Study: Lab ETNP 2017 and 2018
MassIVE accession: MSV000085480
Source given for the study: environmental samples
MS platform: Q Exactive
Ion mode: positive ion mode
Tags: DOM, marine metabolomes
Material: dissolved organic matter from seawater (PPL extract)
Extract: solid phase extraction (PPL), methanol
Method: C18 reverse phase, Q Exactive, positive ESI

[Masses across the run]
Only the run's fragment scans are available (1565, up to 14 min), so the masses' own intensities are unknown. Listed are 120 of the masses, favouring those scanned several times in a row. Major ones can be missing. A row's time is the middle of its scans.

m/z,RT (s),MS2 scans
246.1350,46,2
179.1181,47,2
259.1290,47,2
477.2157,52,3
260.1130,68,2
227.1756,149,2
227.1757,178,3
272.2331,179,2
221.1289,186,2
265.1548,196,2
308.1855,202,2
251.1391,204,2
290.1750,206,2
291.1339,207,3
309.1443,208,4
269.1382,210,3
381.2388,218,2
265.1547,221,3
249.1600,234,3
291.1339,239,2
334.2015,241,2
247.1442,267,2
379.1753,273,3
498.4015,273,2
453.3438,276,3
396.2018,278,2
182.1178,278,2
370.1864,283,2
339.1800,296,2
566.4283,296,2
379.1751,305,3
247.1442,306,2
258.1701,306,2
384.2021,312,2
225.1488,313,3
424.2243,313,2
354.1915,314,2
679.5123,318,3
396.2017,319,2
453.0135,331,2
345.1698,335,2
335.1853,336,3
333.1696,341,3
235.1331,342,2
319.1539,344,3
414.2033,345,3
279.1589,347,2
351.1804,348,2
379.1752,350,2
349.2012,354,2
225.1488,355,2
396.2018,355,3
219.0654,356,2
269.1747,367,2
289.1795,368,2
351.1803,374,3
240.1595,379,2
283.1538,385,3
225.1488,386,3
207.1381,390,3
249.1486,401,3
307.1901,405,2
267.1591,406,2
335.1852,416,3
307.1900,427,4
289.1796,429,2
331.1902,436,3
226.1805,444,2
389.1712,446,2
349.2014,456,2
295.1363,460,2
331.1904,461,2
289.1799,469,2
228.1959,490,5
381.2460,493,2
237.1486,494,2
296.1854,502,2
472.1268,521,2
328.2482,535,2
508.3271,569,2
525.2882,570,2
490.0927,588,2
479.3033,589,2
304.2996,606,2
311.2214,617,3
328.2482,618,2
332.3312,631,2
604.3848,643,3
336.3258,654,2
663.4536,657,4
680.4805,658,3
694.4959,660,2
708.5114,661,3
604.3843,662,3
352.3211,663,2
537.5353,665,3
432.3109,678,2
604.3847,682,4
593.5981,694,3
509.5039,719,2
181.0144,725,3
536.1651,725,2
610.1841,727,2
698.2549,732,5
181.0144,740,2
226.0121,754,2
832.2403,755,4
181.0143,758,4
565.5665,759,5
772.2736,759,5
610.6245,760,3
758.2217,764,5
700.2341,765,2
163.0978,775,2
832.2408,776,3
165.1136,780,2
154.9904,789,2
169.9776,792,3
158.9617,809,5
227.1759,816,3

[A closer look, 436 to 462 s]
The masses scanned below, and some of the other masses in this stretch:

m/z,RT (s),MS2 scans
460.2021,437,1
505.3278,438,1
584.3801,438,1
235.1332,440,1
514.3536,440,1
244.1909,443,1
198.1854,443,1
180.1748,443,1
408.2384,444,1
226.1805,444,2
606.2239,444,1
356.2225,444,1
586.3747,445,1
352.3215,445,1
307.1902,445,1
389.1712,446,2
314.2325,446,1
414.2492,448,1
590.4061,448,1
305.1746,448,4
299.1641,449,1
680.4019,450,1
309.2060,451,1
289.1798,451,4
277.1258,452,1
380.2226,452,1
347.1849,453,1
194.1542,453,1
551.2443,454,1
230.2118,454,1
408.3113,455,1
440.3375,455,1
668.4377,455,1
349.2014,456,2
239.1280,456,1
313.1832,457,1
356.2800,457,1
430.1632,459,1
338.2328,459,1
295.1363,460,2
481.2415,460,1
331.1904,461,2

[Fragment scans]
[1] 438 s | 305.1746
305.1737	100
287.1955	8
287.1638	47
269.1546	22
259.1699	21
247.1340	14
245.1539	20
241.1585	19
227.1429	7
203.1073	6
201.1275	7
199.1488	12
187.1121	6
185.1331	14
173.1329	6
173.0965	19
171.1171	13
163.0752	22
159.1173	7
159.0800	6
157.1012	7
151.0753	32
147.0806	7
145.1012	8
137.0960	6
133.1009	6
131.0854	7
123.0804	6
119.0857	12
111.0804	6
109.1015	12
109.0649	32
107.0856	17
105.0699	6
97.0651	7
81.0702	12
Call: Ion formula C18H25O4+; adduct and structure open.
Fragment ions:
- 305.1737 C18H25O4+ (precursor)
- 287.1638 C18H23O3+ loss of H2O
- 269.1546 C18H21O2+ loss of 2 H2O
- 259.1699 C17H23O2+ loss of CH2O2
- 245.1539 C16H21O2+ loss of C2H4O2
- 241.1585 C17H21O+ loss of CH2O2 + H2O
- 227.1429 C16H19O+ loss of C2H6O3
- 203.1073 C13H15O2+
- 201.1275 C14H17O+
- 199.1488 C15H19+
- 187.1121 C13H15O+
- 185.1331 C14H17+
- 173.1329 C13H17+
- 173.0965 C12H13O+
- 171.1171 C13H15+
- 163.0752 C10H11O2+
- 159.1173 C12H15+
- 159.0800 C11H11O+
- 157.1012 C12H13+
- 151.0753 C9H11O2+
- 147.0806 C10H11O+
- 145.1012 C11H13+
- 137.0960 C9H13O+
- 133.1009 C10H13+
- 131.0854 C10H11+
- 123.0804 C8H11O+
- 119.0857 C9H11+
- 111.0804 C7H11O+
- 109.1015 C8H13+
- 109.0649 C7H9O+
- 107.0856 C8H11+
- 105.0699 C8H9+
- 97.0651 C6H9O+
- 81.0702 C6H9+

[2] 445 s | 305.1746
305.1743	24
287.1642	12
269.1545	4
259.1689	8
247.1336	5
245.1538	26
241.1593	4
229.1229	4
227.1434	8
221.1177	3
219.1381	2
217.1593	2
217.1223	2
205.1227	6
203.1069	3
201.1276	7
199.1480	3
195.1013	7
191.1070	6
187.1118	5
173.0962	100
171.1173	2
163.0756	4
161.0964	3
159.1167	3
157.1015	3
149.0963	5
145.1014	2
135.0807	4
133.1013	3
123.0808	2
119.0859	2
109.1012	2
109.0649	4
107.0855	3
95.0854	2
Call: Ion formula C18H25O4+; adduct and structure open.
Fragment ions:
- 305.1743 C18H25O4+ (precursor)
- 287.1642 C18H23O3+ loss of H2O
- 269.1545 C18H21O2+ loss of 2 H2O
- 259.1689 C17H23O2+ loss of CH2O2
- 247.1336 C15H19O3+ loss of C3H6O
- 245.1538 C16H21O2+ loss of C2H4O2
- 229.1229 C15H17O2+ loss of C3H8O2
- 227.1434 C16H19O+ loss of C2H6O3
- 205.1227 C13H17O2+
- 201.1276 C14H17O+
- 195.1013 C11H15O3+
- 191.1070 C12H15O2+
- 187.1118 C13H15O+
- 173.0962 C12H13O+
- 149.0963 C10H13O+

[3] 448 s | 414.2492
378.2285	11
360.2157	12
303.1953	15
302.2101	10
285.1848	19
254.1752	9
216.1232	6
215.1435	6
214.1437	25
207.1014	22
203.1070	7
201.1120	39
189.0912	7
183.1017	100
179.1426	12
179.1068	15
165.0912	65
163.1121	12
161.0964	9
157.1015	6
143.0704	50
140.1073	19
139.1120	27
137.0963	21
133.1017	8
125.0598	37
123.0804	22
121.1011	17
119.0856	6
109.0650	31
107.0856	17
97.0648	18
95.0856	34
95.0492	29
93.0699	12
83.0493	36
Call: C21H36NO7+; most likely C21H35NO7 as [M+H]+. No structure assigned.
Fragment ions:
- 378.2285 C21H32NO5+ loss of 2 H2O
- 303.1953 C19H27O3+
- 285.1848 C19H25O2+
- 254.1752 C14H24NO3+
- 216.1232 C10H18NO4+
- 215.1435 C15H19O+
- 214.1437 C11H20NO3+
- 207.1014 C12H15O3+
- 203.1070 C13H15O2+
- 201.1120 C10H17O4+
- 189.0912 C12H13O2+
- 183.1017 C10H15O3+
- 179.1426 C12H19O+
- 179.1068 C11H15O2+
- 165.0912 C10H13O2+
- 163.1121 C11H15O+
- 161.0964 C11H13O+
- 157.1015 C12H13+
- 143.0704 C7H11O3+
- 140.1073 C8H14NO+
- 139.1120 C9H15O+
- 137.0963 C9H13O+
- 133.1017 C10H13+
- 125.0598 C7H9O2+
- 123.0804 C8H11O+
- 121.1011 C9H13+
- 119.0856 C9H11+
- 109.0650 C7H9O+
- 107.0856 C8H11+
- 97.0648 C6H9O+
- 95.0856 C7H11+
- 95.0492 C6H7O+
- 93.0699 C7H9+
- 83.0493 C5H7O+

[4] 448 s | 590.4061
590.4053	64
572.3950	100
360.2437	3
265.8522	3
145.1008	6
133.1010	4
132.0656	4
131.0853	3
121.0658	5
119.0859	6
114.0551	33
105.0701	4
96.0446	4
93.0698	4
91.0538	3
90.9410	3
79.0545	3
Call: Ion formula C34H56NO7+; adduct and structure open.
Fragment ions:
- 590.4053 C34H56NO7+ (precursor)
- 572.3950 C34H54NO6+ loss of H2O
- 145.1008 C11H13+
- 133.1010 C10H13+
- 132.0656 C5H10NO3+
- 121.0658 C8H9O+
- 119.0859 C9H11+
- 114.0551 C5H8NO2+
- 105.0701 C8H9+

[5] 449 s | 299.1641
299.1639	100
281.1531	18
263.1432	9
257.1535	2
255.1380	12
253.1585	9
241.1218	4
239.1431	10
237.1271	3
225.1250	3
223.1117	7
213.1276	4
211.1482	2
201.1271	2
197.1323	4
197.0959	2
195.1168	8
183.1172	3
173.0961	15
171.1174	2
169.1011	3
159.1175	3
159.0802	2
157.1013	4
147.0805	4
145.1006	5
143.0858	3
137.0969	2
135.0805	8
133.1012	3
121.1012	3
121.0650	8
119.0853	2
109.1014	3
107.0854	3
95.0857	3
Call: Ion formula C19H23O3+; adduct and structure open.
Fragment ions:
- 299.1639 C19H23O3+ (precursor)
- 281.1531 C19H21O2+ loss of H2O
- 263.1432 C19H19O+ loss of 2 H2O
- 257.1535 C17H21O2+ loss of C2H2O
- 255.1380 C17H19O2+ loss of C2H4O
- 253.1585 C18H21O+ loss of CH2O2
- 241.1218 C16H17O2+ loss of C3H6O
- 239.1431 C17H19O+ loss of C2H4O2
- 237.1271 C17H17O+ loss of C2H6O2
- 223.1117 C16H15O+ loss of C3H8O2
- 213.1276 C15H17O+ loss of C4H6O2
- 211.1482 C16H19+ loss of C3H4O3
- 201.1271 C14H17O+ loss of C5H6O2
- 197.1323 C15H17+
- 197.0959 C14H13O+
- 195.1168 C15H15+
- 183.1172 C14H15+
- 173.0961 C12H13O+
- 171.1174 C13H15+
- 169.1011 C13H13+
- 159.1175 C12H15+
- 159.0802 C11H11O+
- 157.1013 C12H13+
- 147.0805 C10H11O+
- 145.1006 C11H13+
- 143.0858 C11H11+
- 137.0969 C9H13O+
- 135.0805 C9H11O+
- 133.1012 C10H13+
- 121.1012 C9H13+
- 121.0650 C8H9O+
- 119.0853 C9H11+
- 109.1014 C8H13+
- 107.0854 C8H11+
- 95.0857 C7H11+

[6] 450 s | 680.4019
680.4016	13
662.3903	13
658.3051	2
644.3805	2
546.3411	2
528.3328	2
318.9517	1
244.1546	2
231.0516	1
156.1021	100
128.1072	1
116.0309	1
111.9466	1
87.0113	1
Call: Ion formula probably C36H58NO11+.
Fragment ions:
- 680.4016 C36H58NO11+ (precursor)
- 662.3903 C36H56NO10+ loss of H2O
- 156.1021 C8H14NO2+

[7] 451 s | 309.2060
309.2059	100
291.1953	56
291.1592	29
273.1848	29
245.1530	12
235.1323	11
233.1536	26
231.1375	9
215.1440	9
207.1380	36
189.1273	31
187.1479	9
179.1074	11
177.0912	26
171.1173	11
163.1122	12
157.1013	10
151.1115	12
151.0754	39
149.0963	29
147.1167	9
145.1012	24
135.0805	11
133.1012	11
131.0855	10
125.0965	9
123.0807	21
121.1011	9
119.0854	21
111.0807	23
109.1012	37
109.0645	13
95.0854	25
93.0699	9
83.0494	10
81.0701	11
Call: The ion is best explained as C18H29O4+.
Fragment ions:
- 309.2059 C18H29O4+ (precursor)
- 291.1953 C18H27O3+ loss of H2O
- 273.1848 C18H25O2+ loss of 2 H2O
- 245.1530 C16H21O2+
- 235.1323 C14H19O3+ loss of C4H10O
- 233.1536 C15H21O2+ loss of C3H8O2
- 231.1375 C15H19O2+
- 215.1440 C15H19O+
- 207.1380 C13H19O2+
- 189.1273 C13H17O+
- 187.1479 C14H19+
- 179.1074 C11H15O2+
- 177.0912 C11H13O2+
- 163.1122 C11H15O+
- 157.1013 C12H13+
- 151.1115 C10H15O+
- 151.0754 C9H11O2+
- 149.0963 C10H13O+
- 147.1167 C11H15+
- 145.1012 C11H13+
- 135.0805 C9H11O+
- 133.1012 C10H13+
- 131.0855 C10H11+
- 125.0965 C8H13O+
- 123.0807 C8H11O+
- 121.1011 C9H13+
- 119.0854 C9H11+
- 111.0807 C7H11O+
- 109.1012 C8H13+
- 109.0645 C7H9O+
- 95.0854 C7H11+
- 93.0699 C7H9+
- 83.0494 C5H7O+
- 81.0701 C6H9+

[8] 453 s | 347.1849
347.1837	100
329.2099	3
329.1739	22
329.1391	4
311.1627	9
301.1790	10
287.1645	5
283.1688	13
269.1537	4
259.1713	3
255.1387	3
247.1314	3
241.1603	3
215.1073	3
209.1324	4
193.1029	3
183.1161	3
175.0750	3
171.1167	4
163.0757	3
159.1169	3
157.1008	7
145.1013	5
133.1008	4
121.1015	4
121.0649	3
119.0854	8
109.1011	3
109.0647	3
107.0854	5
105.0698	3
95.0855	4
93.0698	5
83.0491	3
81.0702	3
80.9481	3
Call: Ion formula C20H27O5+; adduct and structure open.
Fragment ions:
- 347.1837 C20H27O5+ (precursor)
- 329.1739 C20H25O4+ loss of H2O
- 301.1790 C19H25O3+ loss of CH2O2
- 287.1645 C18H23O3+ loss of C2H4O2
- 283.1688 C19H23O2+ loss of CH2O2 + H2O
- 269.1537 C18H21O2+ loss of C2H6O3
- 255.1387 C17H19O2+ loss of C3H8O3
- 215.1073 C14H15O2+
- 209.1324 C16H17+
- 183.1161 C14H15+
- 175.0750 C11H11O2+
- 171.1167 C13H15+
- 163.0757 C10H11O2+
- 159.1169 C12H15+
- 157.1008 C12H13+
- 145.1013 C11H13+
- 133.1008 C10H13+
- 121.1015 C9H13+
- 121.0649 C8H9O+
- 119.0854 C9H11+
- 109.1011 C8H13+
- 109.0647 C7H9O+
- 107.0854 C8H11+
- 105.0698 C8H9+
- 95.0855 C7H11+
- 93.0698 C7H9+
- 83.0491 C5H7O+
- 81.0702 C6H9+

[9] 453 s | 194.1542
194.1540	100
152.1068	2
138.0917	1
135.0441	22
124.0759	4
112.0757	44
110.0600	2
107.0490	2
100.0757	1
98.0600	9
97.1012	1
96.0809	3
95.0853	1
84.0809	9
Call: Ion formula C12H20NO+; adduct and structure open.
Fragment ions:
- 194.1540 C12H20NO+ (precursor)
- 152.1068 C9H14NO+ loss of C3H6
- 124.0759 C7H10NO+ loss of C5H10
- 112.0757 C6H10NO+ loss of C6H10
- 110.0600 C6H8NO+ loss of C6H12
- 107.0490 C7H7O+ loss of C5H13N
- 98.0600 C5H8NO+ loss of C7H12
- 96.0809 C6H10N+ loss of C6H10O
- 84.0809 C5H10N+

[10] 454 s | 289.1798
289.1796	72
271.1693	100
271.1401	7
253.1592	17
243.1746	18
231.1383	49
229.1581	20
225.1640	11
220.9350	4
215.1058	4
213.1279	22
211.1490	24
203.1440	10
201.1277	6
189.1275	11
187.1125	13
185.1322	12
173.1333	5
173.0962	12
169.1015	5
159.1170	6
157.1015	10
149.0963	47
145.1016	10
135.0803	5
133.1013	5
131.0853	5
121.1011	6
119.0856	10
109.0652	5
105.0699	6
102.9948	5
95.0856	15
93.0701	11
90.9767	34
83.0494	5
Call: Ion formula C18H25O3+; adduct and structure open.
Fragment ions:
- 289.1796 C18H25O3+ (precursor)
- 271.1693 C18H23O2+ loss of H2O
- 253.1592 C18H21O+ loss of 2 H2O
- 243.1746 C17H23O+ loss of CH2O2
- 231.1383 C15H19O2+ loss of C3H6O
- 229.1581 C16H21O+ loss of C2H4O2
- 225.1640 C17H21+ loss of CH2O2 + H2O
- 215.1058 C14H15O2+ loss of C4H10O
- 213.1279 C15H17O+ loss of C3H8O2
- 211.1490 C16H19+ loss of C2H6O3
- 203.1440 C14H19O+ loss of C4H6O2
- 201.1277 C14H17O+ loss of C4H8O2
- 189.1275 C13H17O+
- 187.1125 C13H15O+
- 185.1322 C14H17+
- 173.1333 C13H17+
- 173.0962 C12H13O+
- 169.1015 C13H13+
- 159.1170 C12H15+
- 157.1015 C12H13+
- 149.0963 C10H13O+
- 145.1016 C11H13+
- 135.0803 C9H11O+
- 133.1013 C10H13+
- 131.0853 C10H11+
- 121.1011 C9H13+
- 119.0856 C9H11+
- 109.0652 C7H9O+
- 105.0699 C8H9+
- 95.0856 C7H11+
- 93.0701 C7H9+
- 83.0494 C5H7O+

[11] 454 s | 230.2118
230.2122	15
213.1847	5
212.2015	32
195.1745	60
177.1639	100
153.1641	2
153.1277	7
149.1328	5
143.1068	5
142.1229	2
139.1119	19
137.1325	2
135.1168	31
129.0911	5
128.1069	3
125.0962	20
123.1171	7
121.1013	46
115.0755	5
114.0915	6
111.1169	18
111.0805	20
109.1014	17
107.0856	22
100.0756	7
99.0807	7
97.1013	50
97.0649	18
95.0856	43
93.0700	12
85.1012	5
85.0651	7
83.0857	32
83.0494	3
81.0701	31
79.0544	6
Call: Ion formula C13H28NO2+; adduct and structure open. Class: Fatty Acyls.
Fragment ions:
- 230.2122 C13H28NO2+ (precursor)
- 213.1847 C13H25O2+ loss of NH3
- 212.2015 C13H26NO+ loss of H2O
- 195.1745 C13H23O+ loss of H2O + NH3
- 177.1639 C13H21+ loss of 2 H2O + NH3
- 153.1277 C10H17O+
- 149.1328 C11H17+
- 143.1068 C8H15O2+ loss of C5H13N
- 135.1168 C10H15+
- 129.0911 C7H13O2+
- 125.0962 C8H13O+
- 123.1171 C9H15+
- 121.1013 C9H13+
- 115.0755 C6H11O2+
- 114.0915 C6H12NO+
- 111.1169 C8H15+
- 111.0805 C7H11O+
- 109.1014 C8H13+
- 107.0856 C8H11+
- 100.0756 C5H10NO+
- 99.0807 C6H11O+
- 97.1013 C7H13+
- 97.0649 C6H9O+
- 95.0856 C7H11+
- 93.0700 C7H9+
- 85.1012 C6H13+
- 85.0651 C5H9O+
- 83.0857 C6H11+
- 81.0701 C6H9+
- 79.0544 C6H7+

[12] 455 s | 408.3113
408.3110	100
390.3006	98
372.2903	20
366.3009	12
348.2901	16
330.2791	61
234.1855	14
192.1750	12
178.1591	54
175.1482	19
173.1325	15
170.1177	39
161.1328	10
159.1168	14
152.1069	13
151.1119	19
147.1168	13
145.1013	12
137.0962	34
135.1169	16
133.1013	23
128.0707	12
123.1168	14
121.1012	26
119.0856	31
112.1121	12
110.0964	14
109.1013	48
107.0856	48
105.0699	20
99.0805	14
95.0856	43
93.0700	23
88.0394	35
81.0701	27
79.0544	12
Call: Ion formula C24H42NO4+; adduct and structure open.
Fragment ions:
- 408.3110 C24H42NO4+ (precursor)
- 390.3006 C24H40NO3+ loss of H2O
- 372.2903 C24H38NO2+ loss of 2 H2O
- 366.3009 C22H40NO3+ loss of C2H2O
- 348.2901 C22H38NO2+ loss of C2H4O2
- 330.2791 C22H36NO+ loss of C2H6O3
- 234.1855 C15H24NO+
- 192.1750 C13H22N+
- 178.1591 C12H20N+
- 175.1482 C13H19+
- 173.1325 C13H17+
- 170.1177 C9H16NO2+
- 161.1328 C12H17+
- 159.1168 C12H15+
- 152.1069 C9H14NO+
- 151.1119 C10H15O+
- 147.1168 C11H15+
- 145.1013 C11H13+
- 137.0962 C9H13O+
- 135.1169 C10H15+
- 133.1013 C10H13+
- 128.0707 C6H10NO2+
- 123.1168 C9H15+
- 121.1012 C9H13+
- 119.0856 C9H11+
- 112.1121 C7H14N+
- 110.0964 C7H12N+
- 109.1013 C8H13+
- 107.0856 C8H11+
- 105.0699 C8H9+
- 99.0805 C6H11O+
- 95.0856 C7H11+
- 93.0700 C7H9+
- 88.0394 C3H6NO2+
- 81.0701 C6H9+
- 79.0544 C6H7+

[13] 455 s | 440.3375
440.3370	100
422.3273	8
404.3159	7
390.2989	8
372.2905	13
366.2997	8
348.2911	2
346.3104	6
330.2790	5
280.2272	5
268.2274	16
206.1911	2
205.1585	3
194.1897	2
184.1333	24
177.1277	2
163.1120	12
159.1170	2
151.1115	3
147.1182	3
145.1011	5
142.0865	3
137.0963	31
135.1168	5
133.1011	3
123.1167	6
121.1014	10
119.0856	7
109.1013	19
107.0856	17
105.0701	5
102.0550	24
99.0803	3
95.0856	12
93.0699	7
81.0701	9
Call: Ion formula C25H46NO5+; adduct and structure open.
Fragment ions:
- 440.3370 C25H46NO5+ (precursor)
- 422.3273 C25H44NO4+ loss of H2O
- 404.3159 C25H42NO3+ loss of 2 H2O
- 372.2905 C24H38NO2+
- 366.2997 C22H40NO3+ loss of C3H6O2
- 346.3104 C23H40NO+ loss of C2H6O4
- 330.2790 C22H36NO+
- 280.2272 C17H30NO2+
- 268.2274 C16H30NO2+
- 206.1911 C14H24N+
- 205.1585 C14H21O+
- 194.1897 C13H24N+
- 184.1333 C10H18NO2+
- 177.1277 C12H17O+
- 163.1120 C11H15O+
- 159.1170 C12H15+
- 151.1115 C10H15O+
- 145.1011 C11H13+
- 142.0865 C7H12NO2+
- 137.0963 C9H13O+
- 135.1168 C10H15+
- 133.1011 C10H13+
- 123.1167 C9H15+
- 121.1014 C9H13+
- 119.0856 C9H11+
- 109.1013 C8H13+
- 107.0856 C8H11+
- 105.0701 C8H9+
- 102.0550 C4H8NO2+
- 99.0803 C6H11O+
- 95.0856 C7H11+
- 93.0699 C7H9+
- 81.0701 C6H9+

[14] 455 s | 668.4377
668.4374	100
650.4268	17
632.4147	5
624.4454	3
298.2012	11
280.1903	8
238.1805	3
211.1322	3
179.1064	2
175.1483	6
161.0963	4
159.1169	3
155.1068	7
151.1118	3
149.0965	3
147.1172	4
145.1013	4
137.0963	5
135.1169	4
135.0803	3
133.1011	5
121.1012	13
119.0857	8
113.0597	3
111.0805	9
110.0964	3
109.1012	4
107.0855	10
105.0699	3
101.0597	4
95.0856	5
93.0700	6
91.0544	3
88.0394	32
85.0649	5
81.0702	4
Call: Ion formula C36H62NO10+; adduct and structure open.
Fragment ions:
- 668.4374 C36H62NO10+ (precursor)
- 650.4268 C36H60NO9+ loss of H2O
- 632.4147 C36H58NO8+ loss of 2 H2O
- 624.4454 C35H62NO8+ loss of CO2
- 298.2012 C16H28NO4+
- 280.1903 C16H26NO3+
- 238.1805 C14H24NO2+
- 211.1322 C12H19O3+
- 179.1064 C11H15O2+
- 175.1483 C13H19+
- 161.0963 C11H13O+
- 159.1169 C12H15+
- 155.1068 C9H15O2+
- 151.1118 C10H15O+
- 149.0965 C10H13O+
- 147.1172 C11H15+
- 145.1013 C11H13+
- 137.0963 C9H13O+
- 135.1169 C10H15+
- 135.0803 C9H11O+
- 133.1011 C10H13+
- 121.1012 C9H13+
- 119.0857 C9H11+
- 113.0597 C6H9O2+
- 111.0805 C7H11O+
- 110.0964 C7H12N+
- 109.1012 C8H13+
- 107.0855 C8H11+
- 105.0699 C8H9+
- 101.0597 C5H9O2+
- 95.0856 C7H11+
- 93.0700 C7H9+
- 91.0544 C7H7+
- 88.0394 C3H6NO2+
- 85.0649 C5H9O+
- 81.0702 C6H9+

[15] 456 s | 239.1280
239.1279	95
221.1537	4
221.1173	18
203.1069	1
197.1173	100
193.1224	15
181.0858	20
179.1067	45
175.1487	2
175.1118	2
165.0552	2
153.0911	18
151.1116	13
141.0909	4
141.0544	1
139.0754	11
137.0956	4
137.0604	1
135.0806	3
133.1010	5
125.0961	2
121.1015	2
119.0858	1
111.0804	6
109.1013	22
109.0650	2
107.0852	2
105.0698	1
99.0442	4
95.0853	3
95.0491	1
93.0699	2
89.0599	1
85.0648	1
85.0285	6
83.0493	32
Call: C13H19O4+; most likely C13H18O4 as [M+H]+. No structure assigned.
Fragment ions:
- 239.1279 C13H19O4+ (precursor)
- 221.1173 C13H17O3+ loss of H2O
- 197.1173 C11H17O3+ loss of C2H2O
- 193.1224 C12H17O2+ loss of CH2O2
- 181.0858 C10H13O3+ loss of C3H6O
- 179.1067 C11H15O2+ loss of C2H4O2
- 153.0911 C9H13O2+ loss of C4H6O2
- 151.1116 C10H15O+ loss of C3H4O3
- 139.0754 C8H11O2+
- 133.1010 C10H13+
- 111.0804 C7H11O+
- 109.1013 C8H13+
- 99.0442 C5H7O2+
- 85.0285 C4H5O2+
- 83.0493 C5H7O+

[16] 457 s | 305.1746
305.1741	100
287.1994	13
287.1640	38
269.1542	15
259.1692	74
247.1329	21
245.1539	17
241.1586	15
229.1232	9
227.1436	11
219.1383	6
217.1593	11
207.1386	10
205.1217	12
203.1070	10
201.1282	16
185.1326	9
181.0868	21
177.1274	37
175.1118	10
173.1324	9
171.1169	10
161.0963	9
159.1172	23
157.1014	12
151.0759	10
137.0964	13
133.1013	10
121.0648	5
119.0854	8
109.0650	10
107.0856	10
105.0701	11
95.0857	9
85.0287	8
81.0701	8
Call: Ion formula C18H25O4+; adduct and structure open.
Fragment ions:
- 305.1741 C18H25O4+ (precursor)
- 287.1640 C18H23O3+ loss of H2O
- 269.1542 C18H21O2+ loss of 2 H2O
- 259.1692 C17H23O2+ loss of CH2O2
- 247.1329 C15H19O3+ loss of C3H6O
- 245.1539 C16H21O2+ loss of C2H4O2
- 241.1586 C17H21O+ loss of CH2O2 + H2O
- 229.1232 C15H17O2+ loss of C3H8O2
- 227.1436 C16H19O+ loss of C2H6O3
- 219.1383 C14H19O2+ loss of C4H6O2
- 217.1593 C15H21O+ loss of C3H4O3
- 207.1386 C13H19O2+ loss of C5H6O2
- 205.1217 C13H17O2+
- 203.1070 C13H15O2+
- 201.1282 C14H17O+
- 185.1326 C14H17+
- 181.0868 C10H13O3+
- 177.1274 C12H17O+
- 175.1118 C12H15O+
- 173.1324 C13H17+
- 171.1169 C13H15+
- 161.0963 C11H13O+
- 159.1172 C12H15+
- 157.1014 C12H13+
- 151.0759 C9H11O2+
- 137.0964 C9H13O+
- 133.1013 C10H13+
- 121.0648 C8H9O+
- 119.0854 C9H11+
- 109.0650 C7H9O+
- 107.0856 C8H11+
- 105.0701 C8H9+
- 95.0857 C7H11+
- 85.0287 C4H5O2+
- 81.0701 C6H9+

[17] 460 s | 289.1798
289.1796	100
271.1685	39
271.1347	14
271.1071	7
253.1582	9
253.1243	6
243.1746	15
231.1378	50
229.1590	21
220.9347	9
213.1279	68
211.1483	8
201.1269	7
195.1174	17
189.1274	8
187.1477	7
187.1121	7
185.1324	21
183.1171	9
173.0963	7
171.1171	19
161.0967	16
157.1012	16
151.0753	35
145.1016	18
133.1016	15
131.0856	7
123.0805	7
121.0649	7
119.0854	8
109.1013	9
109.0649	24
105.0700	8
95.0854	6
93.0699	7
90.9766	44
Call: Ion formula C18H25O3+; adduct and structure open.
Fragment ions:
- 289.1796 C18H25O3+ (precursor)
- 271.1685 C18H23O2+ loss of H2O
- 253.1582 C18H21O+ loss of 2 H2O
- 243.1746 C17H23O+ loss of CH2O2
- 231.1378 C15H19O2+ loss of C3H6O
- 229.1590 C16H21O+ loss of C2H4O2
- 213.1279 C15H17O+ loss of C3H8O2
- 211.1483 C16H19+ loss of C2H6O3
- 201.1269 C14H17O+ loss of C4H8O2
- 195.1174 C15H15+
- 189.1274 C13H17O+
- 187.1477 C14H19+
- 187.1121 C13H15O+
- 185.1324 C14H17+
- 183.1171 C14H15+
- 173.0963 C12H13O+
- 171.1171 C13H15+
- 161.0967 C11H13O+
- 157.1012 C12H13+
- 151.0753 C9H11O2+
- 145.1016 C11H13+
- 133.1016 C10H13+
- 131.0856 C10H11+
- 123.0805 C8H11O+
- 121.0649 C8H9O+
- 119.0854 C9H11+
- 109.1013 C8H13+
- 109.0649 C7H9O+
- 105.0700 C8H9+
- 95.0854 C7H11+
- 93.0699 C7H9+

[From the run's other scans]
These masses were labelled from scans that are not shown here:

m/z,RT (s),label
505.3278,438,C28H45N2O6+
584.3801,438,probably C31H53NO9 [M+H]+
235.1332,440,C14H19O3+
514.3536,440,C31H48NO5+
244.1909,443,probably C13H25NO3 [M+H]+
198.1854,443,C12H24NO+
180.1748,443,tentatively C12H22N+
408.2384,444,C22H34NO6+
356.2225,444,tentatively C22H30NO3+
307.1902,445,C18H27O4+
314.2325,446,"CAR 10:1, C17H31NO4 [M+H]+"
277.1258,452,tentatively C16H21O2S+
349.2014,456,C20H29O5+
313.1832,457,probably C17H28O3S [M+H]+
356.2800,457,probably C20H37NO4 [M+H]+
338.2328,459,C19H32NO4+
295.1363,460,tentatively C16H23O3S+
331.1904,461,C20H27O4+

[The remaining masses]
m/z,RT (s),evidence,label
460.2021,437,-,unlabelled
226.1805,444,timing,probably [M+H-H2O]+ of the molecule that gives 244.1909 (C13H25NO3)
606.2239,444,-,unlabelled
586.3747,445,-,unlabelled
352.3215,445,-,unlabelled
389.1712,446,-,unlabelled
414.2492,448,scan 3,probably C21H35NO7 [M+H]+
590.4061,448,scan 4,C34H56NO7+
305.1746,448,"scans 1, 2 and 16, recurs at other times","C18H25O4+ (perhaps background, or a peak's tail)"
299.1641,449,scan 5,C19H23O3+
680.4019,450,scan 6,tentatively C36H58NO11+
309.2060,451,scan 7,C18H29O4+
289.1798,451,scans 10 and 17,C18H25O3+
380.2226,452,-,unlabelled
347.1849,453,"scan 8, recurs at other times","C20H27O5+ (perhaps background, or a peak's tail)"
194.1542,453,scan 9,C12H20NO+
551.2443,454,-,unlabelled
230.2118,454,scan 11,C13H28NO2+
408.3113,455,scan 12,C24H42NO4+
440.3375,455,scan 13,C25H46NO5+
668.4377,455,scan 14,C36H62NO10+
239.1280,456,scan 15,probably C13H18O4 [M+H]+
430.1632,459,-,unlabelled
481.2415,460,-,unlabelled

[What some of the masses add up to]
- At 443 s, 2 masses probably come from one molecule, C13H25NO3: 244.1909 [M+H]+ and 226.1805 [M+H-H2O]+.